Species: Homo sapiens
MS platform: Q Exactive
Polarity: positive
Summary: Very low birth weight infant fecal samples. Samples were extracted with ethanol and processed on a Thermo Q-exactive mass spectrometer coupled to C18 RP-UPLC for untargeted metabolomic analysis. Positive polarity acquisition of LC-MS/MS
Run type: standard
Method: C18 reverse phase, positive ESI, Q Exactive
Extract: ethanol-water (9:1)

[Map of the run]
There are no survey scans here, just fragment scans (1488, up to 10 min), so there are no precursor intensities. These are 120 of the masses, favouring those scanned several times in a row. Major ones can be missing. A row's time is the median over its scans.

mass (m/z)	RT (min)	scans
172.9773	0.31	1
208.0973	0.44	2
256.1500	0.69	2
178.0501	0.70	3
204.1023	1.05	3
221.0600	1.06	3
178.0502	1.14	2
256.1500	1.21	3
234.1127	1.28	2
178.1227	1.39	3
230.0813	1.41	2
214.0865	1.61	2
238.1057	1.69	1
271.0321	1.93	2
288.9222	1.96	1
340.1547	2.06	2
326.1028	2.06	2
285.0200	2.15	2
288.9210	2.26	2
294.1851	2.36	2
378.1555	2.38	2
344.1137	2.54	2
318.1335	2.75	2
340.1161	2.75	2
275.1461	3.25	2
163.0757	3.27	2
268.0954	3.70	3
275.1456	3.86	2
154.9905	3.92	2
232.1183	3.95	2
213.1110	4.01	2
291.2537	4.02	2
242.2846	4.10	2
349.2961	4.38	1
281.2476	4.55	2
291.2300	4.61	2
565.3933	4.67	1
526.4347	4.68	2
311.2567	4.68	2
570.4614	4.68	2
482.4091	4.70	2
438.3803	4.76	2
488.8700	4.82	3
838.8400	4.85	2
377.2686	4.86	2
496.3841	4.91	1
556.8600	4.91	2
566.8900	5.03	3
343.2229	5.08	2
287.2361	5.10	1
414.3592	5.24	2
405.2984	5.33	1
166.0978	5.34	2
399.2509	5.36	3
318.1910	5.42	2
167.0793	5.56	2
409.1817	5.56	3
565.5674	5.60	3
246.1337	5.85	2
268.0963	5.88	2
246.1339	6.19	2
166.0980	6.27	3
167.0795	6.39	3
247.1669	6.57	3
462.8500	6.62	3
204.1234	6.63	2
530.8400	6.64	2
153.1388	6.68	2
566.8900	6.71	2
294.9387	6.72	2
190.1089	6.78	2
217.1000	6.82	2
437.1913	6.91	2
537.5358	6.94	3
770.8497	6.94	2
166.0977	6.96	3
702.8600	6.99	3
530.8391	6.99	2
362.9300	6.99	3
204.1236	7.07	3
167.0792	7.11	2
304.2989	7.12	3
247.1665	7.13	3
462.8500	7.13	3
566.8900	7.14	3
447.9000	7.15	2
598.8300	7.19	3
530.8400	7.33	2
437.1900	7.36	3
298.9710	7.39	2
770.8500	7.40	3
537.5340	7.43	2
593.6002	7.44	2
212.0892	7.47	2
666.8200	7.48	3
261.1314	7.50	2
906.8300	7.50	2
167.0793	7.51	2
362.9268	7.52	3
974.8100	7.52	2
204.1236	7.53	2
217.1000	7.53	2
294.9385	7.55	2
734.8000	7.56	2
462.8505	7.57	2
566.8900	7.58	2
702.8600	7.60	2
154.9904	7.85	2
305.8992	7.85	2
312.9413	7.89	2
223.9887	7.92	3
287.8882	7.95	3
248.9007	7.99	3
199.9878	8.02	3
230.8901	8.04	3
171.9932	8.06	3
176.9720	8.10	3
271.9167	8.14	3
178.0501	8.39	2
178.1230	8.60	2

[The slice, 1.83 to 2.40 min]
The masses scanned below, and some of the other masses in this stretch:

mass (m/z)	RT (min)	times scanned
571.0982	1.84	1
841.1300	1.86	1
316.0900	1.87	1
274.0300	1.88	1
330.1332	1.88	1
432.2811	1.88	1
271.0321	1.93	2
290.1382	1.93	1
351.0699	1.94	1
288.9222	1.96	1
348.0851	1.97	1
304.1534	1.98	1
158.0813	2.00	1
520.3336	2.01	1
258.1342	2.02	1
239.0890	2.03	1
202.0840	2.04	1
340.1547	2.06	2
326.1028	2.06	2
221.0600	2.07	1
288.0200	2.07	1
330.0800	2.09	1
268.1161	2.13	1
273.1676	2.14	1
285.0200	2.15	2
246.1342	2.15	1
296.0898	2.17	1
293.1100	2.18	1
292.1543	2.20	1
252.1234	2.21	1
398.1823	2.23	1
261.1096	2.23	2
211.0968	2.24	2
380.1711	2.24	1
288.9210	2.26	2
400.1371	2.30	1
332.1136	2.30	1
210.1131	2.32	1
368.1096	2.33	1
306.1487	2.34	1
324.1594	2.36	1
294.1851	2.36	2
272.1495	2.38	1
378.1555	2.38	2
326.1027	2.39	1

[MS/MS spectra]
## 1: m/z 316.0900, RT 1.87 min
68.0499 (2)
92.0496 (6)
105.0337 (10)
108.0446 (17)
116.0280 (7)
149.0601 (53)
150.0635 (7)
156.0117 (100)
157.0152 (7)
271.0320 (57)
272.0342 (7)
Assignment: Precursor loses C2H7N to 271.0320. Small ions: 92.0496 C6H6N+.

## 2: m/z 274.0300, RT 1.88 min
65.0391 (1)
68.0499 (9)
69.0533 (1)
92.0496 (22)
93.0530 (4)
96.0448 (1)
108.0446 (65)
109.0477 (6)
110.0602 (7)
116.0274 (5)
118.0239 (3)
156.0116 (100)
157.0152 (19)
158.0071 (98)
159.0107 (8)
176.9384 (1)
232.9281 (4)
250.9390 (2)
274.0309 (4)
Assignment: Small ions: 92.0496 C6H6N+, 68.0499 C4H6N+. Ranked ion formulas (unconfirmed): C11H13ClNO3S+ 0.12.

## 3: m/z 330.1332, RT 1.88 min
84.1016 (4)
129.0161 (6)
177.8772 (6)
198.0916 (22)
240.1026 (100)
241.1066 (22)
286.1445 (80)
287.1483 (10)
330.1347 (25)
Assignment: Precursor loses CO2 to 286.1445, C5H8O4 to 198.0916. Likely formula C18H19NO5 ([M+H]+, ion C18H20NO5+).

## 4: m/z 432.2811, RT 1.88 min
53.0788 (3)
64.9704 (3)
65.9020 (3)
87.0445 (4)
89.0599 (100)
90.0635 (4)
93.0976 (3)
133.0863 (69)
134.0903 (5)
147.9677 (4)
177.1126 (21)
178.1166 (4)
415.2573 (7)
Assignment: [M+NH4]+ of C18H38O10, probably Nonaethylene glycol, OCCOCCOCCOCCOCCOCCOCCOCCOCCO.
Structure candidates for C18H38O10 [M+NH4]+, most likely first:
- Nonaethylene glycol, OCCOCCOCCOCCOCCOCCOCCOCCOCCO 0.87
- none of these 0.13

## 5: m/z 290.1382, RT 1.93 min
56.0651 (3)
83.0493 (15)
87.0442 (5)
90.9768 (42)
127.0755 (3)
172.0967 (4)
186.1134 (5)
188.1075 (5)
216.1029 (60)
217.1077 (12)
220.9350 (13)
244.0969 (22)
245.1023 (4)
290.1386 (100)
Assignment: Precursor loses C2H6O to 244.0969. Likely formula C16H19NO4 ([M+H]+, ion C16H20NO4+).

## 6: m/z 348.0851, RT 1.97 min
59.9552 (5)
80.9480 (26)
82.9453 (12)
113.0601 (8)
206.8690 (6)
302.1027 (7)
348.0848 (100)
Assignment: The ion is C18H15NNaO5+. This ion alone may not settle the call.

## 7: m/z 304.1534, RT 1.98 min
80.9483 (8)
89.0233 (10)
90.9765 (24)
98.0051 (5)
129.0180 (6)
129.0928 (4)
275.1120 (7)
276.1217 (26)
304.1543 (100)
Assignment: Precursor loses C2H4 to 276.1217. Ion formula probably C17H22NO4+. A better scan would help confirm this.

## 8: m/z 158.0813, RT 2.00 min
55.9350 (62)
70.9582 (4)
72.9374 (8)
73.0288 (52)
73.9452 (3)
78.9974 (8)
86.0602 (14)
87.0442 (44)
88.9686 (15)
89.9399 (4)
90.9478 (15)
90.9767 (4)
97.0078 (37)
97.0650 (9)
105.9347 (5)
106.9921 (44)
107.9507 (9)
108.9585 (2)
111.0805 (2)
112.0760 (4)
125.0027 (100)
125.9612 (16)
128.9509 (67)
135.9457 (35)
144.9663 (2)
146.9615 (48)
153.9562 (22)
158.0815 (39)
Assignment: Ion formula probably C7H12NO3+. Much of the strong signal is not assigned to this ion.

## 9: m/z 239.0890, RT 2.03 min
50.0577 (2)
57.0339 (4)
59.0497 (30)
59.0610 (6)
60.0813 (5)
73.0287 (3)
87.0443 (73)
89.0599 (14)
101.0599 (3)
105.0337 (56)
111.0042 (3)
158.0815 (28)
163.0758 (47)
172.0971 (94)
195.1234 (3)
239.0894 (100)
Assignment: Small ions: 89.0599 C4H9O2+, 87.0443 C4H7O2+, 59.0610 C2H7N2+, 59.0497 C3H7O+.

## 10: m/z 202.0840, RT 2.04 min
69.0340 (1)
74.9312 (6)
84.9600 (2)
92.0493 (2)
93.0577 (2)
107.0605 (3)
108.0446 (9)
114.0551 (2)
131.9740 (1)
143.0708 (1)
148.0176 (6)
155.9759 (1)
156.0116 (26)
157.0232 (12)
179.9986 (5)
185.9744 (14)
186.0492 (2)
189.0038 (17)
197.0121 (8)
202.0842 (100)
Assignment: The ion is C10H13NNaO2+. This ion alone may not settle the call.

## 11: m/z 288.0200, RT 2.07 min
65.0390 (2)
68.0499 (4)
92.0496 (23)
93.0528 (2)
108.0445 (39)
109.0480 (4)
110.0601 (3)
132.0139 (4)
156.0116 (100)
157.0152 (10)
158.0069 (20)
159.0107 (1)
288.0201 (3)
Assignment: [M+H]+ of C10H10ClN3O3S; best candidate, uncertain: Cc1onc(NS(=O)(=O)c2ccc(N)cc2)c1Cl.
Structure candidates for C10H10ClN3O3S [M+H]+, most likely first:
- Cc1onc(NS(=O)(=O)c2ccc(N)cc2)c1Cl 0.67
- none of these 0.33

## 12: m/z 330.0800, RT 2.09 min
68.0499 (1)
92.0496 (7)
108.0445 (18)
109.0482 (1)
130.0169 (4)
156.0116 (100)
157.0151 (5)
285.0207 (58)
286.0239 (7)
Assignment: Small ions: 92.0496 C6H6N+. Ranked ion formulas (unconfirmed): C17H16NO4S+ 0.59. If right, neutral C17H15NO4S, [M+H]+.

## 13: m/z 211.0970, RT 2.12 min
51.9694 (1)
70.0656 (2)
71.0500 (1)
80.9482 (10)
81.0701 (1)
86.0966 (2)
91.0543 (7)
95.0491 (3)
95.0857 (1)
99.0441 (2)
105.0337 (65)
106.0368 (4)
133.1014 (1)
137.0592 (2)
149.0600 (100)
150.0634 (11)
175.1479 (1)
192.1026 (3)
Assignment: [M+H]+ of C11H14O4; a weak lead is 2-(2-Hydroxyethoxy)ethyl benzoate, O=C(OCCOCCO)c1ccccc1 or something close to it. Class: Benzene and substituted derivatives.
Structure candidates for C11H14O4 [M+H]+, most likely first:
- 2-(2-Hydroxyethoxy)ethyl benzoate, O=C(OCCOCCO)c1ccccc1 0.44
- none of these 0.56

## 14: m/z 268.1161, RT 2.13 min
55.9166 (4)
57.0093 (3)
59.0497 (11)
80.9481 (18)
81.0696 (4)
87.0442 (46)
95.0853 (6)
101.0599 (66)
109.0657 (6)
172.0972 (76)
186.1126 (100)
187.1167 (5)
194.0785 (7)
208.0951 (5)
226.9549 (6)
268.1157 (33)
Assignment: Likely formula C11H19NO5 ([M+Na]+, ion C11H19NNaO5+). This ion alone may not settle the call.

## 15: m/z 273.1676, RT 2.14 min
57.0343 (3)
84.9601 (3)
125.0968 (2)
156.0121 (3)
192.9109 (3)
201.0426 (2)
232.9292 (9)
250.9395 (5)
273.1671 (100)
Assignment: Likely inorganic or metal-containing ion.

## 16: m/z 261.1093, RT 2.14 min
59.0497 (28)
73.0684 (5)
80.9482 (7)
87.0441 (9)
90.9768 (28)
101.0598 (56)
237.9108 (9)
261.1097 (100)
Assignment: Likely formula C13H18O4 ([M+Na]+, ion C13H18NaO4+). This ion alone may not settle the call.

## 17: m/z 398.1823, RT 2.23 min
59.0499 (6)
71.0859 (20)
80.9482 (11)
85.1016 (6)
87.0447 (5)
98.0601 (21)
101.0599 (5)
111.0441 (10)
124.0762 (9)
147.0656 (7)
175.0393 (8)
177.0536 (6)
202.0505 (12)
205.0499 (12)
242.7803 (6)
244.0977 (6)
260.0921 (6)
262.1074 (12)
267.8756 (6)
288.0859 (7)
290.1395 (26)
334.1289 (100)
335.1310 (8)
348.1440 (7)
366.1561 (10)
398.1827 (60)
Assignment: Precursor loses CH4O to 366.1561. Ion formula probably C19H28NO8+. This ion alone may not settle the call.

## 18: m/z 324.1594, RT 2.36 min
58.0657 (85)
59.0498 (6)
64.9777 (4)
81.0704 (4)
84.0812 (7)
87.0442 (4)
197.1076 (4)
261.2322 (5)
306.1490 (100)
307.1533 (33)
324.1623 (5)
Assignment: Precursor loses H2O to 306.1490. Likely formula C20H21NO3 ([M+H]+, ion C20H22NO3+).

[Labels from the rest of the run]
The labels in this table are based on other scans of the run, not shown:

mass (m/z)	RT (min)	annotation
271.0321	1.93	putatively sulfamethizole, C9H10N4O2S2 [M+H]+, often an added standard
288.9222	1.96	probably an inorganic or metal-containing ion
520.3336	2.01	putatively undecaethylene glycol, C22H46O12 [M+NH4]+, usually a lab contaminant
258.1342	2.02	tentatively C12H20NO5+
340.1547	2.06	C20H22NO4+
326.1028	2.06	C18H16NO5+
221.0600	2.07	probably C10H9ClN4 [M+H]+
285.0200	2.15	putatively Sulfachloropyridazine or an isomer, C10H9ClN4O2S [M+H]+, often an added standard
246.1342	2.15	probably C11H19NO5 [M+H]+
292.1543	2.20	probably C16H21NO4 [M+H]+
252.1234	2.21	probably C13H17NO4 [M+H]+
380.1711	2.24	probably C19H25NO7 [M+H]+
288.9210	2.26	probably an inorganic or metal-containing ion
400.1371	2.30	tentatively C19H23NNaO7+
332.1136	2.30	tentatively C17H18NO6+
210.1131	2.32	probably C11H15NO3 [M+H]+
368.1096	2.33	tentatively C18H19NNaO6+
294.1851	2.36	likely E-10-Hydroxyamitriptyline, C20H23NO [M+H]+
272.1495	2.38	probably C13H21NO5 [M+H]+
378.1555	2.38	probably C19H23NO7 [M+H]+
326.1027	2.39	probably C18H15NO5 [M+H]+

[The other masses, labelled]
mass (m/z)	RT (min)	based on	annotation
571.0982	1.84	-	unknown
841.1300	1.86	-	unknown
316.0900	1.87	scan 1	unknown
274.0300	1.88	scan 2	unknown
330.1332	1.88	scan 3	probably C18H19NO5 [M+H]+
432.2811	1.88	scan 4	likely Nonaethylene glycol, C18H38O10 [M+NH4]+, usually a lab contaminant
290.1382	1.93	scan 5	probably C16H19NO4 [M+H]+
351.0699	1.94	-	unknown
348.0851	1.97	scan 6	probably C18H15NNaO5+
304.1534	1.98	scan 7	tentatively C17H22NO4+
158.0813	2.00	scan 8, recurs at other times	tentatively C7H12NO3+ (the spectrum may be mixed) (perhaps background, or a peak's tail)
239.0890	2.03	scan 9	unknown
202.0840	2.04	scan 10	probably C10H13NNaO2+
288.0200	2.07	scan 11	tentatively Cc1onc(NS(=O)(=O)c2ccc(N)cc2)c1Cl, C10H10ClN3O3S [M+H]+, often an added standard
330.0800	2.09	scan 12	unknown
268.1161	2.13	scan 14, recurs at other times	probably C11H19NO5 [M+Na]+ (perhaps background, or a peak's tail)
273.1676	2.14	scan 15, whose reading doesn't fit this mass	unknown
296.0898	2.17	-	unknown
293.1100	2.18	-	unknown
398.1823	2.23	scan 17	tentatively C19H28NO8+
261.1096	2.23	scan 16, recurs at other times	probably C13H18O4 [M+Na]+ (perhaps background, or a peak's tail)
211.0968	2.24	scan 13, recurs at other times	tentatively 2-(2-Hydroxyethoxy)ethyl benzoate or an isomer, C11H14O4 [M+H]+, usually a lab contaminant (perhaps background, or a peak's tail)
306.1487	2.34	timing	probably [M+H-H2O]+ of the molecule that gives 324.1594 (C20H21NO3)
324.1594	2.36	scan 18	probably C20H21NO3 [M+H]+

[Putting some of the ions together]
- At 2.36 min, 2 masses probably come from one molecule, C20H21NO3: 324.1594 [M+H]+ and 306.1487 [M+H-H2O]+.